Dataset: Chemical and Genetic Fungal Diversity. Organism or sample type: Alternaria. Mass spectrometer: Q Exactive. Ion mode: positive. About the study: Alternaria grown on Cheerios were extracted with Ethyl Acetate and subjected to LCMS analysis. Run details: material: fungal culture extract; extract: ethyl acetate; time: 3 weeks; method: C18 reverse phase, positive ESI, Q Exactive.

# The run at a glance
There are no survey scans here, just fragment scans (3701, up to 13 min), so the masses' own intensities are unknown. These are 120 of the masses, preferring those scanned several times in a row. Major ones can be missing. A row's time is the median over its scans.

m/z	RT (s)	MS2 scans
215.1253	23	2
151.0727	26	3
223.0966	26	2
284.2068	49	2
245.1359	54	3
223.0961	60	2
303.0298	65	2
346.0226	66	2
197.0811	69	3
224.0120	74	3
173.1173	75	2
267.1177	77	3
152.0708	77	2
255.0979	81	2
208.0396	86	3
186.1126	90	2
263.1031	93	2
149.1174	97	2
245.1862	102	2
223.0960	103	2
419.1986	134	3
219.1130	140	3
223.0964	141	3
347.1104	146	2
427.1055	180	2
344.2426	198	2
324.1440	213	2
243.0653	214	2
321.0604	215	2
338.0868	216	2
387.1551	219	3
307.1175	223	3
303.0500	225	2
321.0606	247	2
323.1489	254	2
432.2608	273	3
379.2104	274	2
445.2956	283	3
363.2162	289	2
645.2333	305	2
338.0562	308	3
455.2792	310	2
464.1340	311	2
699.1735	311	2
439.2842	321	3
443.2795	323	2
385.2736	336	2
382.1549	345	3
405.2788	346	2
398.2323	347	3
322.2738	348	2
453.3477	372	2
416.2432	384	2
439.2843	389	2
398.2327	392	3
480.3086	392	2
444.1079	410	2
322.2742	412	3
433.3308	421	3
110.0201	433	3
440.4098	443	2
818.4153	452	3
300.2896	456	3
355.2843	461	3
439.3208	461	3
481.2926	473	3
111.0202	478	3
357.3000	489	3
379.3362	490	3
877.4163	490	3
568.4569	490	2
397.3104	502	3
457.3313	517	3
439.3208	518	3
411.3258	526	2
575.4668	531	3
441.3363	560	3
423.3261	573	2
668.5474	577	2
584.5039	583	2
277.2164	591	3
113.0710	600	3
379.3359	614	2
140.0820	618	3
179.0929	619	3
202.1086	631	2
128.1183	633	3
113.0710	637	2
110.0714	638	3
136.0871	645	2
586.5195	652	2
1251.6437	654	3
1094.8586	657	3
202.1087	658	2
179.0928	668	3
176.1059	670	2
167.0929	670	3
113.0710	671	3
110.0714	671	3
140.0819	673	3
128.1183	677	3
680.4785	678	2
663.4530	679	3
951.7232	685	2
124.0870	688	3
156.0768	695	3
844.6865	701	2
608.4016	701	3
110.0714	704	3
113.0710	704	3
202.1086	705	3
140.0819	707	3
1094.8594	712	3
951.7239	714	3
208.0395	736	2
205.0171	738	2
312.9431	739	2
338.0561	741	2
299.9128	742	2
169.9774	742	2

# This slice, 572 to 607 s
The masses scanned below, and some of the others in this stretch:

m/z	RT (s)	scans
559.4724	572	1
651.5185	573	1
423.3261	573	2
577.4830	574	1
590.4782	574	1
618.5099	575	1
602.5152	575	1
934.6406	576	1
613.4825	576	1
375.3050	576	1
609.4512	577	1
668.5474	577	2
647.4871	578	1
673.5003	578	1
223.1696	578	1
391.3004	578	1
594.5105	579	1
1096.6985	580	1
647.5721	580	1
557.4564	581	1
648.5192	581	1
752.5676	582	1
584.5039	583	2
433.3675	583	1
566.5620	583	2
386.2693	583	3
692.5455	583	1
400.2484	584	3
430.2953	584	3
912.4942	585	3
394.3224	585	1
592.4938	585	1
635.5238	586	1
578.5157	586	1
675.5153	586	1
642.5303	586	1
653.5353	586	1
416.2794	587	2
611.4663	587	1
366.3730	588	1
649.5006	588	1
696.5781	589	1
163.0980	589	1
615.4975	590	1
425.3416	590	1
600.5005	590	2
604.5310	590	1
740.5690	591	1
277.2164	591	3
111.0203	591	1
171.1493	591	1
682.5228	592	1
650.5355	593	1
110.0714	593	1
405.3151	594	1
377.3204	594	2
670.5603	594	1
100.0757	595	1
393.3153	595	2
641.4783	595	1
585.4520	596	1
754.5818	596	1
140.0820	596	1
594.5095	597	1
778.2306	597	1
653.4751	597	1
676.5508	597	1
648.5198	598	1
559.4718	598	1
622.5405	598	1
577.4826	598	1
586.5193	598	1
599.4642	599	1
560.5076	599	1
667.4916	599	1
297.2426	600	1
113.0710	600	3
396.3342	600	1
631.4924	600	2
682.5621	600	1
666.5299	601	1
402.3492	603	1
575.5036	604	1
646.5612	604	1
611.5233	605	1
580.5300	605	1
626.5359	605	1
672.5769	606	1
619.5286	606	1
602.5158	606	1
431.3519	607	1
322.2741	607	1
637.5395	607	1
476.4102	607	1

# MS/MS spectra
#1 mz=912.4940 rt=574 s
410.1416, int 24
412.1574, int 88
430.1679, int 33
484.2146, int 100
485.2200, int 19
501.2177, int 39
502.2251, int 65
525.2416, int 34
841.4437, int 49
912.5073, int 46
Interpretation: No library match. Formula: undetermined.

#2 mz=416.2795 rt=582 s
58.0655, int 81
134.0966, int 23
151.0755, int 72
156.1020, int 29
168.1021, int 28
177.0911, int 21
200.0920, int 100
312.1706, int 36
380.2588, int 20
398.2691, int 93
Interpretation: Likely formula C25H37NO4 ([M+H]+, ion C25H38NO4+).
Chance of each structure for C25H37NO4 [M+H]+:
CC1CC(C)C2C(C=CC(C3(C)OC3C)C2C(=O)C2=C(O)C(C(C)C)N(C)C2=O)C1 36%
something else 64%
Fragment ions:
58.0655 = C3H8N+
134.0966 = C9H12N+
151.0755 = C9H11O2+
156.1020 = C8H14NO2+
168.1021 = C9H14NO2+
177.0911 = C11H13O2+
200.0920 = C9H14NO4+
380.2588 = C25H34NO2+ (2 H2O lost)
398.2691 = C25H36NO3+ (H2O lost)

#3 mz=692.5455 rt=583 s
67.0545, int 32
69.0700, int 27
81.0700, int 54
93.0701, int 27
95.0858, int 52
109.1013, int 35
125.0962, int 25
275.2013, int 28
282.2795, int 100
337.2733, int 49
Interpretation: Ion formula probably C41H74NO7+. Another ion of the same compound would help confirm this.
Fragment ions:
67.0545 = C5H7+
69.0700 = C5H9+
81.0700 = C6H9+
93.0701 = C7H9+
95.0858 = C7H11+
109.1013 = C8H13+
125.0962 = C8H13O+
275.2013 = C18H27O2+
282.2795 = C18H36NO+
337.2733 = C21H37O3+

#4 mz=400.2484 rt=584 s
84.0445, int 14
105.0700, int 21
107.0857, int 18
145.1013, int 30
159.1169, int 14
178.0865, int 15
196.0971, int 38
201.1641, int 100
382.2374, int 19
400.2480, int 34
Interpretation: Neutral formula C24H33NO4 ([M+H]+); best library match Altersetin, SMILES C(O)(=C1C(=O)C(C(C)O)N=C1O)C1(C)C(C=CC=CC)C=CC2CC(C)CCC21. The isomer CC=CC=CC1C=CC2CC(C)CCC2C1(C)C(=O)c1c(O)[nH]c(C(C)O)c1O fits about as well. Class: Pyrrolines.
Fragment ions:
84.0445 = C4H6NO+
105.0700 = C8H9+
107.0857 = C8H11+
145.1013 = C11H13+
159.1169 = C12H15+
178.0865 = C10H12NO2+
196.0971 = C10H14NO3+
201.1641 = C15H21+ (C9H13NO4 lost)
382.2374 = C24H32NO3+ (H2O lost)
400.2480 = C24H34NO4+ precursor

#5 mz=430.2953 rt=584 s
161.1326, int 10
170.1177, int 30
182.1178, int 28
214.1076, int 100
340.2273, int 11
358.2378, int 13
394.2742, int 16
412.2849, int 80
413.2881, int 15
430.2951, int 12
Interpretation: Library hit: CCC(C)c1c(O)c(C(=O)C2C3C(C)CC(C)CC3C=CC2C2(C)OC2C)c(O)n1C; C26H39NO4; [M+H]+.
Fragment ions:
161.1326 = C12H17+
170.1177 = C9H16NO2+ (piece *c1c(O)c(C(C)CC)n(C)c1O)
182.1178 = C10H16NO2+
214.1076 = C10H16NO4+
340.2273 = C22H30NO2+ (C4H10O2 lost)
358.2378 = C22H32NO3+ (piece *C1C=CC2CC(C)CC(C)C2C1C(=O)c1c(O)c(C(C)CC)n(C)c1O)
394.2742 = C26H36NO2+ (2 H2O lost)
412.2849 = C26H38NO3+ (H2O lost)
430.2951 = C26H40NO4+ precursor

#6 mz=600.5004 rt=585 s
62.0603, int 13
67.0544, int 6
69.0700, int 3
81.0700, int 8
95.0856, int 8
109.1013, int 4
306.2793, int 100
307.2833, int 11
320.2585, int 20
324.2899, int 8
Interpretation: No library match. Formula candidates: C38H66NO4+, score 0.30. Low-mass fragments fit 95.0856 C7H11+, 81.0700 C6H9+, 67.0544 C5H7+, 62.0603 C2H8NO+.

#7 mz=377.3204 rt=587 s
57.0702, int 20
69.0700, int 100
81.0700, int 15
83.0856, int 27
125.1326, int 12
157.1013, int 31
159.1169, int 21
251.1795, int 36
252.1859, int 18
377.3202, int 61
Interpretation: Ion formula C28H41+; adduct and structure open.
Fragment ions:
57.0702 = C4H9+
69.0700 = C5H9+
81.0700 = C6H9+
83.0856 = C6H11+
125.1326 = C9H17+
157.1013 = C12H13+
159.1169 = C12H15+
251.1795 = C19H23+ (C9H18 lost)
377.3202 = C28H41+ precursor

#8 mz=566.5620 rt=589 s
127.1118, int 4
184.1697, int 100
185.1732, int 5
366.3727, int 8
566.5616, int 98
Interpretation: Likely formula C35H71N3O2 ([M+H]+, ion C35H72N3O2+).
Chance of each structure for C35H71N3O2 [M+H]+:
CCCCCCCCCCCCCCCCCCCC(=O)NCCCCNCCCNC(=O)CCCCCCC (in silico) 14%
something else 86%
Fragment ions:
127.1118 = C8H15O+
184.1697 = C11H22NO+
366.3727 = C24H48NO+
566.5616 = C35H72N3O2+ precursor

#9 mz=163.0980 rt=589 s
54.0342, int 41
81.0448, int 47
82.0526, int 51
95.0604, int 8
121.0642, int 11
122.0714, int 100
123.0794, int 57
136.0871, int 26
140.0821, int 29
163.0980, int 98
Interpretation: Ion formula C8H11N4+; adduct and structure open.
Fragment ions:
54.0342 = C3H4N+ (C5H7N3 lost)
81.0448 = C4H5N2+ (C4H6N2 lost)
95.0604 = C5H7N2+ (C3H4N2 lost)
121.0642 = C6H7N3+•
122.0714 = C6H8N3+ (C2H3N lost)
123.0794 = C6H9N3+•
136.0871 = C7H10N3+ (HCN lost)
163.0980 = C8H11N4+ precursor

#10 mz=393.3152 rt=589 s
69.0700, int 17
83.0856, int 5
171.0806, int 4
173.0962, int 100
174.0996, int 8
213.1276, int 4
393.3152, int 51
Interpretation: Likely formula C28H40O ([M+H]+, ion C28H41O+). Likely class: Steroids and steroid derivatives.
Fragment ions:
69.0700 = C5H9+
83.0856 = C6H11+
173.0962 = C12H13O+
393.3152 = C28H41O+ precursor

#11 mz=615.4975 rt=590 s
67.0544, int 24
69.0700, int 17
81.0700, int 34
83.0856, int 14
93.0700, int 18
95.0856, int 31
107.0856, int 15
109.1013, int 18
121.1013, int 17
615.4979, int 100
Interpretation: Ion formula C39H67O5+; adduct and structure open. Likely class: Glycerolipids.
Fragment ions:
67.0544 = C5H7+
69.0700 = C5H9+
81.0700 = C6H9+
83.0856 = C6H11+
93.0700 = C7H9+
95.0856 = C7H11+
107.0856 = C8H11+
109.1013 = C8H13+
615.4979 = C39H67O5+ precursor

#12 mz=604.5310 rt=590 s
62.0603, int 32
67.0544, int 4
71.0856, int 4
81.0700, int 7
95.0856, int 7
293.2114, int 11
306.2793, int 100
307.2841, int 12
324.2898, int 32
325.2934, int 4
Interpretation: Ion formula probably C38H70NO4+. Another ion of the same compound would help confirm this.
Fragment ions:
62.0603 = C2H8NO+
81.0700 = C6H9+
95.0856 = C7H11+
293.2114 = C18H29O3+
306.2793 = C20H36NO+
324.2898 = C20H38NO2+

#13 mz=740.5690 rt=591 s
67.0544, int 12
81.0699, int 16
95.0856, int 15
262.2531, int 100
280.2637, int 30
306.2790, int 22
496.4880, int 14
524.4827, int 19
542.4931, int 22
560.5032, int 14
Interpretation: Probably HexCer 36:3;O3, C42H77NO9, as [M+H]+.
Fragment ions:
67.0544 = C5H7+
81.0699 = C6H9+
95.0856 = C7H11+
262.2531 = C18H32N+
280.2637 = C18H34NO+
306.2790 = C20H36NO+
496.4880 = C35H62N+
542.4931 = C36H64NO2+ (C6H14O7 lost)
560.5032 = C36H66NO3+ (C6H12O6 lost)

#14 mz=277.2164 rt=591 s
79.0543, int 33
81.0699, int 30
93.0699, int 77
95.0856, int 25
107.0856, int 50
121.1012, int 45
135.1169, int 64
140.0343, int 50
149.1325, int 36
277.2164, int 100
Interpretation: Ion formula C18H29O2+; adduct and structure open. May be an in-source fragment.
Fragment ions:
79.0543 = C6H7+ (C12H22O2 lost)
81.0699 = C6H9+ (C12H20O2 lost)
93.0699 = C7H9+ (C11H20O2 lost)
95.0856 = C7H11+ (C11H18O2 lost)
107.0856 = C8H11+ (C10H18O2 lost)
135.1169 = C10H15+ (C8H14O2 lost)
149.1325 = C11H17+ (C7H12O2 lost)
277.2164 = C18H29O2+ precursor

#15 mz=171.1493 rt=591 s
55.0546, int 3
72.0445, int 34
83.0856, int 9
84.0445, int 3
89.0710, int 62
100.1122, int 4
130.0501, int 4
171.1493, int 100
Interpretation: Likely formula C9H18N2O ([M+H]+, ion C9H19N2O+).
Chance of each structure for C9H18N2O [M+H]+:
3-Cyclohexyl-1,1-dimethylurea, CN(C)C(=O)NC1CCCCC1 14%
something else 86%
Fragment ions:
55.0546 = C4H7+ (C5H12N2O lost)
72.0445 = C3H6NO+ (C6H13N lost)
83.0856 = C6H11+ (C3H8N2O lost)
84.0445 = C4H6NO+ (C5H13N lost)
89.0710 = C3H9N2O+ (C6H10 lost)
100.1122 = C6H14N+ (C3H5NO lost)
171.1493 = C9H19N2O+ precursor

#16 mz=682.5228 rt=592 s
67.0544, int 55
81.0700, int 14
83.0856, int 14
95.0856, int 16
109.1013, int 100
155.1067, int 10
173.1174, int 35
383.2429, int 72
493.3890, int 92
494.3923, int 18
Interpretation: Ion formula probably C39H72NO8+.
Fragment ions:
67.0544 = C5H7+
81.0700 = C6H9+
83.0856 = C6H11+
95.0856 = C7H11+
109.1013 = C8H13+
155.1067 = C9H15O2+
173.1174 = C9H17O3+
383.2429 = C21H35O6+
493.3890 = C30H53O5+ (C9H19NO3 lost)

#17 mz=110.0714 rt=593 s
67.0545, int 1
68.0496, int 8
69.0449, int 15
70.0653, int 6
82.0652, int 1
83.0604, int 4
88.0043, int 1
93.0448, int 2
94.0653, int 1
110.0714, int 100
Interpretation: Ion formula C5H8N3+; adduct and structure open.
Fragment ions:
68.0496 = C4H6N+ (CH2N2 lost)
69.0449 = C3H5N2+ (C2H3N lost)
70.0653 = C4H8N+ (CN2 lost)
83.0604 = C4H7N2+ (HCN lost)
93.0448 = C5H5N2+ (NH3 lost)
110.0714 = C5H8N3+ precursor

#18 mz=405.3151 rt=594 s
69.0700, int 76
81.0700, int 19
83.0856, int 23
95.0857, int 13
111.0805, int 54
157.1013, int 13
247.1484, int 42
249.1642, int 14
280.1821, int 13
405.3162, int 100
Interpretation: Ion formula probably C29H41O+. Another ion of the same compound would help confirm this.
Fragment ions:
69.0700 = C5H9+
81.0700 = C6H9+
83.0856 = C6H11+
95.0857 = C7H11+
111.0805 = C7H11O+
157.1013 = C12H13+
247.1484 = C19H19+ (C10H22O lost)
249.1642 = C19H21+ (C10H20O lost)
280.1821 = C20H24O+•
405.3162 = C29H41O+ precursor

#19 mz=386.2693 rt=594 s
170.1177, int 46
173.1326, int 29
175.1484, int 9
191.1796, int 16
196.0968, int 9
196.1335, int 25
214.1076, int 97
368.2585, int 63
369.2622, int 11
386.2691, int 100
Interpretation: Likely formula C24H35NO3 ([M+H]+, ion C24H36NO3+).
Fragment ions:
170.1177 = C9H16NO2+
173.1326 = C13H17+
175.1484 = C13H19+
191.1796 = C14H23+ (C10H13NO3 lost)
196.0968 = C10H14NO3+ (C14H22 lost)
196.1335 = C11H18NO2+ (C13H18O lost)
368.2585 = C24H34NO2+ (H2O lost)
386.2691 = C24H36NO3+ precursor

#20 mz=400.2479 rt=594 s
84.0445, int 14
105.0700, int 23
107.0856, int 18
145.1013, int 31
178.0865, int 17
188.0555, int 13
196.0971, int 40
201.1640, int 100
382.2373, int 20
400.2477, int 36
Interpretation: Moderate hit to Altersetin, C(C=CC)=CC1C=CC2CC(C)CCC2C1(C)C(O)=C1C(=O)C(C(C)O)N=C1O; C24H33NO4 as [M+H]+. The formula is firmer than the structure. Ambiguous: CC=CC=CC1C=CC2CC(C)CCC2C1(C)C(=O)c1c(O)[nH]c(C(C)O)c1O fits too. (Pyrrolines).
Fragment ions:
84.0445 = C4H6NO+
105.0700 = C8H9+
107.0856 = C8H11+
145.1013 = C11H13+
178.0865 = C10H12NO2+
196.0971 = C10H14NO3+
201.1640 = C15H21+ (C9H13NO4 lost)
382.2373 = C24H32NO3+ (H2O lost)
400.2477 = C24H34NO4+ precursor

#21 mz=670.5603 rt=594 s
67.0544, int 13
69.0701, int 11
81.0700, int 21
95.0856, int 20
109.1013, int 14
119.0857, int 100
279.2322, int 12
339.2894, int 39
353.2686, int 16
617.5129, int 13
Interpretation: Ion formula probably C39H76NO7+.
Fragment ions:
67.0544 = C5H7+
69.0701 = C5H9+
81.0700 = C6H9+
95.0856 = C7H11+
109.1013 = C8H13+
119.0857 = C9H11+
279.2322 = C18H31O2+
339.2894 = C21H39O3+
353.2686 = C21H37O4+
617.5129 = C39H69O5+ (2 H2O + NH3 lost)

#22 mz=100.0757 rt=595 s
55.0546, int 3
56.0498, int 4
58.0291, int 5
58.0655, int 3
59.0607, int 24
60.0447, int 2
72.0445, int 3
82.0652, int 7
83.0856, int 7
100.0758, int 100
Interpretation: Ion formula C5H10NO+; adduct and structure open.

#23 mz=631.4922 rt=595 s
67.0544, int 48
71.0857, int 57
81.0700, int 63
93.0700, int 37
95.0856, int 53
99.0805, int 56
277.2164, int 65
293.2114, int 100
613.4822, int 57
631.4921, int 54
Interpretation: Ion formula probably C39H67O6+.
Fragment ions:
67.0544 = C5H7+
71.0857 = C5H11+
81.0700 = C6H9+
93.0700 = C7H9+
95.0856 = C7H11+
99.0805 = C6H11O+
277.2164 = C18H29O2+
293.2114 = C18H29O3+
613.4822 = C39H65O5+ (H2O lost)
631.4921 = C39H67O6+ precursor

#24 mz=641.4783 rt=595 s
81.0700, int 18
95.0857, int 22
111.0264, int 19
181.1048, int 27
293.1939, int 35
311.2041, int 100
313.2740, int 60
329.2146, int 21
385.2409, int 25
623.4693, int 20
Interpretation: Ion formula probably C40H65O6+. This scan alone may not settle the call.

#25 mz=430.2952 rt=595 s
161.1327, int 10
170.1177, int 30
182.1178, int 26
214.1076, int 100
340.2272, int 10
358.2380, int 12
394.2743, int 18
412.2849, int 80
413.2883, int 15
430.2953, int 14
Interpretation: Level 2: C26H39NO4 | [M+H]+ | CCC(C)c1c(O)c(C(=O)C2C3C(C)CC(C)CC3C=CC2C2(C)OC2C)c(O)n1C.
Fragment ions:
161.1327 = C12H17+
170.1177 = C9H16NO2+ (piece *c1c(O)c(C(C)CC)n(C)c1O)
182.1178 = C10H16NO2+
214.1076 = C10H16NO4+
340.2272 = C22H30NO2+ (C4H10O2 lost)
358.2380 = C22H32NO3+ (piece *C1C=CC2CC(C)CC(C)C2C1C(=O)c1c(O)c(C(C)CC)n(C)c1O)
394.2743 = C26H36NO2+ (2 H2O lost)
412.2849 = C26H38NO3+ (H2O lost)
430.2953 = C26H40NO4+ precursor

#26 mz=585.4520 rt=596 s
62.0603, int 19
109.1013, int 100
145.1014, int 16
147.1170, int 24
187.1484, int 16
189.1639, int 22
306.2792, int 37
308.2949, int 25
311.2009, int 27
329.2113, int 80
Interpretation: Likely formula C37H60O5 ([M+H]+, ion C37H61O5+).
Fragment ions:
109.1013 = C8H13+
145.1014 = C11H13+
147.1170 = C11H15+
187.1484 = C14H19+
189.1639 = C14H21+
311.2009 = C21H27O2+
329.2113 = C21H29O3+

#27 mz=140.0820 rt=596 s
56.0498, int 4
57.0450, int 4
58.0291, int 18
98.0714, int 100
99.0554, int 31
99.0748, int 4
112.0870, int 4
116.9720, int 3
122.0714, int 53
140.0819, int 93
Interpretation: Ion formula C6H10N3O+; adduct and structure open.
Fragment ions:
58.0291 = C2H4NO+ (C4H6N2 lost)
98.0714 = C4H8N3+ (C2H2O lost)
99.0554 = C4H7N2O+ (C2H3N lost)
122.0714 = C6H8N3+ (H2O lost)
140.0819 = C6H10N3O+ precursor

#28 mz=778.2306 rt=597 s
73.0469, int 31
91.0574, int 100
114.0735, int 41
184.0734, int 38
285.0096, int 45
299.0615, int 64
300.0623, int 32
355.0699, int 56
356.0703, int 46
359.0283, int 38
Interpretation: Likely siloxane background ion.

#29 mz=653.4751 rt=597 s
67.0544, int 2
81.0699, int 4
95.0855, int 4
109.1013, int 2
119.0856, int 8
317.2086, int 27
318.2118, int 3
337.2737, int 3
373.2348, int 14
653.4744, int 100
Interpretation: Likely formula C39H66O6 ([M+Na]+, ion C39H66NaO6+).
Fragment ions:
67.0544 = C5H7+
81.0699 = C6H9+
95.0855 = C7H11+
109.1013 = C8H13+
119.0856 = C9H11+
317.2086 = C18H30NaO3+
337.2737 = C21H37O3+
373.2348 = C21H34NaO4+
653.4744 = C39H66NaO6+ precursor

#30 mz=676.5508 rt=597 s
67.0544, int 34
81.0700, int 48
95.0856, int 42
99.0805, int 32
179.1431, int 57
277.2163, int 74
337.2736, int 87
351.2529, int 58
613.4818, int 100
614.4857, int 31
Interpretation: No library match. Formula candidates: C41H74NO6+, score 0.85. Assuming C41H74NO6+: assigned ions: 613.4818 C39H65O5+, 351.2529 C21H35O4+, 337.2736 C21H37O3+, 277.2163 C18H29O2+, 179.1431 C12H19O+, 99.0805 C6H11O+, 95.0856 C7H11+, 81.0700 C6H9+, 67.0544 C5H7+.

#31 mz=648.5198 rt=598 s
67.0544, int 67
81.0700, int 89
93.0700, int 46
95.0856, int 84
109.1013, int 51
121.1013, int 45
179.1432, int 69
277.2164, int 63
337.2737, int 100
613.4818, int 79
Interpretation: Comes out with scan 29, and together they fit one molecule, C39H66O6, as [M+Na]+ there and [M+NH4]+ here. So this ion is probably C39H70NO6+.
Fragment ions:
67.0544 = C5H7+
81.0700 = C6H9+
93.0700 = C7H9+
95.0856 = C7H11+
109.1013 = C8H13+
179.1432 = C12H19O+
277.2164 = C18H29O2+
337.2737 = C21H37O3+
613.4818 = C39H65O5+ (H2O + NH3 lost)

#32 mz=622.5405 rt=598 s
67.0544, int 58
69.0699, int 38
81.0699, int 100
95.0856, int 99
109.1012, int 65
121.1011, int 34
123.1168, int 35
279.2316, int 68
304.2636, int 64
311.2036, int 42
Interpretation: Ion formula probably C38H72NO5+. This scan alone may not settle the call.
Fragment ions:
67.0544 = C5H7+
69.0699 = C5H9+
81.0699 = C6H9+
95.0856 = C7H11+
109.1012 = C8H13+
123.1168 = C9H15+
279.2316 = C18H31O2+
304.2636 = C20H34NO+

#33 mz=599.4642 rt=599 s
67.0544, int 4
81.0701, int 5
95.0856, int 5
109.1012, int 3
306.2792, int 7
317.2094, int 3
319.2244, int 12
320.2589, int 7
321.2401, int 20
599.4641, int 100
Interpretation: Ion formula probably C36H64NaO5+.
Fragment ions:
67.0544 = C5H7+
81.0701 = C6H9+
95.0856 = C7H11+
109.1012 = C8H13+
317.2094 = C18H30NaO3+
319.2244 = C18H32NaO3+
321.2401 = C18H34NaO3+
599.4641 = C36H64NaO5+ precursor

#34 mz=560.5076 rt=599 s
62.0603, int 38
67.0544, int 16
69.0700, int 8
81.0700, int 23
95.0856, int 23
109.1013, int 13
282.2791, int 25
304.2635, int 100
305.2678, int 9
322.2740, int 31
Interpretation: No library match. Formula: undetermined. Low-mass fragments fit 109.1013 C8H13+, 95.0856 C7H11+, 81.0700 C6H9+, 69.0700 C5H9+, 67.0544 C5H7+, 62.0603 C2H8NO+.

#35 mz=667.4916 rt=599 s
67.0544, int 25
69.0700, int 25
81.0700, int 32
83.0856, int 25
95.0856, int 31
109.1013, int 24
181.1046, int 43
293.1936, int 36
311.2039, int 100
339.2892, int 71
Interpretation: Likely formula C37H72O7 ([M+K]+, ion C37H72KO7+). Another ion of the same compound would help confirm this.
Fragment ions:
67.0544 = C5H7+
69.0700 = C5H9+
81.0700 = C6H9+
83.0856 = C6H11+
95.0856 = C7H11+
109.1013 = C8H13+
339.2892 = C21H39O3+

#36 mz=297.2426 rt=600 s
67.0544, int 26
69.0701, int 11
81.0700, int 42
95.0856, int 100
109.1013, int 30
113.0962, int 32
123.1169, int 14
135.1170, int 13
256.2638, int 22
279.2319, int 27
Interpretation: Ion formula C18H33O3+; adduct and structure open.
Fragment ions:
67.0544 = C5H7+
69.0701 = C5H9+
81.0700 = C6H9+
95.0856 = C7H11+
109.1013 = C8H13+ (C10H20O3 lost)
113.0962 = C7H13O+ (C11H20O2 lost)
123.1169 = C9H15+ (C9H18O3 lost)
135.1170 = C10H15+ (C8H18O3 lost)
279.2319 = C18H31O2+ (H2O lost)

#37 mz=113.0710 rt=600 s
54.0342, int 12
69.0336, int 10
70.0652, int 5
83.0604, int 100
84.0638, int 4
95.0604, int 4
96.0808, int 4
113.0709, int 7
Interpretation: Ion formula C5H9N2O+; adduct and structure open.
Fragment ions:
54.0342 = C3H4N+ (C2H5NO lost)
69.0336 = C4H5O+ (CH4N2 lost)
70.0652 = C4H8N+ (HNCO lost)
83.0604 = C4H7N2+ (CH2O lost)
95.0604 = C5H7N2+ (H2O lost)
113.0709 = C5H9N2O+ precursor

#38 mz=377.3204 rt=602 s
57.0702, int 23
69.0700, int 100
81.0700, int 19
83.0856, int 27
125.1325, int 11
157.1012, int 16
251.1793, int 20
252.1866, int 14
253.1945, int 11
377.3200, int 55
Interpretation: Ion formula C28H41+; adduct and structure open. Likely class: Steroids and steroid derivatives.
Fragment ions:
57.0702 = C4H9+
69.0700 = C5H9+
81.0700 = C6H9+
83.0856 = C6H11+
125.1325 = C9H17+
157.1012 = C12H13+
251.1793 = C19H23+ (C9H18 lost)
252.1866 = C19H24+•
253.1945 = C19H25+ (C9H16 lost)
377.3200 = C28H41+ precursor

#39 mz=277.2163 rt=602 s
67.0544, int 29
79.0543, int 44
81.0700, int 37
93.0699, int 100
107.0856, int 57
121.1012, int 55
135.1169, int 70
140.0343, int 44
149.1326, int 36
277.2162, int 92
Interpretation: Ion formula C18H29O2+; adduct and structure open.
Fragment ions:
67.0544 = C5H7+
79.0543 = C6H7+ (C12H22O2 lost)
81.0700 = C6H9+ (C12H20O2 lost)
93.0699 = C7H9+ (C11H20O2 lost)
107.0856 = C8H11+ (C10H18O2 lost)
135.1169 = C10H15+ (C8H14O2 lost)
149.1326 = C11H17+ (C7H12O2 lost)
277.2162 = C18H29O2+ precursor

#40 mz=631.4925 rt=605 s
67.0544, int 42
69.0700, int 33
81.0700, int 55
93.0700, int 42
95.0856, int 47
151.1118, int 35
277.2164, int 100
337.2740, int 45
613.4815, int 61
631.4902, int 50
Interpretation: Appears at about the same time as scan 29, and the two masses fit one molecule, C39H66O6, as [M+Na]+ there and [M+H]+ here. Going by this scan only: Ion formula C37H68NaO6+; adduct and structure open. Another ion of the same compound would help confirm this.
Fragment ions:
67.0544 = C5H7+
69.0700 = C5H9+
81.0700 = C6H9+
93.0700 = C7H9+
95.0856 = C7H11+
151.1118 = C10H15O+
277.2164 = C18H29O2+
337.2740 = C21H37O3+
613.4815 = C37H66NaO5+ (H2O lost)
631.4902 = C37H68NaO6+ precursor

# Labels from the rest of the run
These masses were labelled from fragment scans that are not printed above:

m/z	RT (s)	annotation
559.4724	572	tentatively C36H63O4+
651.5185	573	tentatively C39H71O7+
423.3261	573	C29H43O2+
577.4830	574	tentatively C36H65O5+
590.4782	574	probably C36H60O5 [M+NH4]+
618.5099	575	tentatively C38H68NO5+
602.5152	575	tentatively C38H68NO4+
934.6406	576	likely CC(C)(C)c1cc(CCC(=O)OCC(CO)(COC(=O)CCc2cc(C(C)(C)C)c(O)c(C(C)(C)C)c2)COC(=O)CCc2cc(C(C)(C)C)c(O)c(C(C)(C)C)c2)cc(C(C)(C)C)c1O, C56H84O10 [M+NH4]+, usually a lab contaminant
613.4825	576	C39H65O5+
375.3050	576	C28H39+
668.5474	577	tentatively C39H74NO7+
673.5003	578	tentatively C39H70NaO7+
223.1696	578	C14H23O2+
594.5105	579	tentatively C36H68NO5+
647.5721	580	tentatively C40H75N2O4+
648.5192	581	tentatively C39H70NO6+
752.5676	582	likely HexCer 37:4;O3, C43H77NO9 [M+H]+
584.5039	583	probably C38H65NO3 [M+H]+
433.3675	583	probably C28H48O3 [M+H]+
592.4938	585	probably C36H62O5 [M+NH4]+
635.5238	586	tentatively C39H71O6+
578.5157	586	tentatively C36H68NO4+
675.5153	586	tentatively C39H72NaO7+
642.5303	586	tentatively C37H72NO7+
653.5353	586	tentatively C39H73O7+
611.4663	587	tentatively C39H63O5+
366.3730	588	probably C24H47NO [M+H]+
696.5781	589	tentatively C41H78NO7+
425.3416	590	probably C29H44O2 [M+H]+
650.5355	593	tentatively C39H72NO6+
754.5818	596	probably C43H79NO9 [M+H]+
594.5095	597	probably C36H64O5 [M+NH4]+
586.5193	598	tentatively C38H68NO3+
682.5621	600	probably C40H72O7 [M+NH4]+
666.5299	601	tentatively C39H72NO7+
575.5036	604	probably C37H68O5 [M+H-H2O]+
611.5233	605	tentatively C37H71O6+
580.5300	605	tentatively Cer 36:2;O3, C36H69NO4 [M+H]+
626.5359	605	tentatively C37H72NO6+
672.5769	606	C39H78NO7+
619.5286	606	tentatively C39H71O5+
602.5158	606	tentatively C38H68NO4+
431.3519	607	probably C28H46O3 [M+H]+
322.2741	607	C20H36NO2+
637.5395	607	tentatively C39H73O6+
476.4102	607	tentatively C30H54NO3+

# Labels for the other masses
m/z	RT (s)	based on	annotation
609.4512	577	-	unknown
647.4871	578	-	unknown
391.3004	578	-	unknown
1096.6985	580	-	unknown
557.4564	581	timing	probably [M+H-H2O]+ of the molecule that gives 592.4938 (C36H62O5)
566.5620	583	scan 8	probably C35H71N3O2 [M+H]+
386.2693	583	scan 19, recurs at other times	probably C24H35NO3 [M+H]+ (perhaps background, or a peak's tail)
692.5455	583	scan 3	tentatively C41H74NO7+
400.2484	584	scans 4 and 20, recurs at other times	putatively Altersetin or an isomer, C24H33NO4 [M+H]+ (perhaps background, or a peak's tail)
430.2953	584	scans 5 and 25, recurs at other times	putatively CCC(C)c1c(O)c(C(=O)C2C3C(C)CC(C)CC3C=CC2C2(C)OC2C)c(O)n1C, C26H39NO4 [M+H]+ (perhaps background, or a peak's tail)
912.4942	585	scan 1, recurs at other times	unknown (perhaps background, or a peak's tail)
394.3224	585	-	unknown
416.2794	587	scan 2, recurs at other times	probably C25H37NO4 [M+H]+ (perhaps background, or a peak's tail)
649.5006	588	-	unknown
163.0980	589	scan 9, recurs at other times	C8H11N4+ (perhaps background, or a peak's tail)
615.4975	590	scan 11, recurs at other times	C39H67O5+ (perhaps background, or a peak's tail)
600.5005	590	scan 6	unknown
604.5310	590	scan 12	tentatively C38H70NO4+
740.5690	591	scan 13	likely HexCer 36:3;O3, C42H77NO9 [M+H]+
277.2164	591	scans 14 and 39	C18H29O2+
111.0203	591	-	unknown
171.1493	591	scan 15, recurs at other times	probably C9H18N2O [M+H]+ (perhaps background, or a peak's tail)
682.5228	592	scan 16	tentatively C39H72NO8+
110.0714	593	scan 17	C5H8N3+
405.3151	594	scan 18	tentatively C29H41O+
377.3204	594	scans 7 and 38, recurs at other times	C28H41+ (perhaps background, or a peak's tail)
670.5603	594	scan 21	tentatively C39H76NO7+
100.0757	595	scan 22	probably C5H10NO+
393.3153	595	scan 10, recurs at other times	probably C28H40O [M+H]+ (perhaps background, or a peak's tail)
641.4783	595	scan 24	tentatively C40H65O6+
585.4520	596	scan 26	probably C37H60O5 [M+H]+
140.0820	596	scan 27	C6H10N3O+
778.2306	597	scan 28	probably a siloxane background ion
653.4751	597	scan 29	probably C39H66O6 [M+Na]+
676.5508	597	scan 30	unknown
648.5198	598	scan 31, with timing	probably [M+NH4]+ of the molecule that gives 653.4751 (C39H66O6)
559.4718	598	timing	probably [M+H-H2O]+ of the molecule that gives 594.5095 (C36H64O5)
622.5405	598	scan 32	tentatively C38H72NO5+
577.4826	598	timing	probably [M+H]+ of the molecule that gives 594.5095 (C36H64O5)
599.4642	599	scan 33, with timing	probably [M+Na]+ of the molecule that gives 594.5095 (C36H64O5)
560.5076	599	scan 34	unknown
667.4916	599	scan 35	probably C37H72O7 [M+K]+
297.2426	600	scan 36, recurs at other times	C18H33O3+ (perhaps background, or a peak's tail)
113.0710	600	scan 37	C5H9N2O+
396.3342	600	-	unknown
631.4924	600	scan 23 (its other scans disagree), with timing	probably [M+H]+ of the molecule that gives 653.4751 (C39H66O6)
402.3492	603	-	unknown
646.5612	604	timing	probably [M+NH4]+ of the molecule that gives 667.4916 (C37H72O7)

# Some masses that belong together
- At 585 s, 2 masses probably come from one molecule, C36H62O5: 592.4938 [M+NH4]+ and 557.4564 [M+H-H2O]+.
- At 597 s, 4 masses probably come from one molecule, C36H64O5: 594.5095 [M+NH4]+, 577.4826 [M+H]+, 599.4642 [M+Na]+ and 559.4718 [M+H-H2O]+.
- At 597 s, 3 masses probably come from one molecule, C39H66O6: 653.4751 [M+Na]+, 631.4924 [M+H]+ and 648.5198 [M+NH4]+.
- At 599 s, 2 masses probably come from one molecule, C37H72O7: 667.4916 [M+K]+ and 646.5612 [M+NH4]+.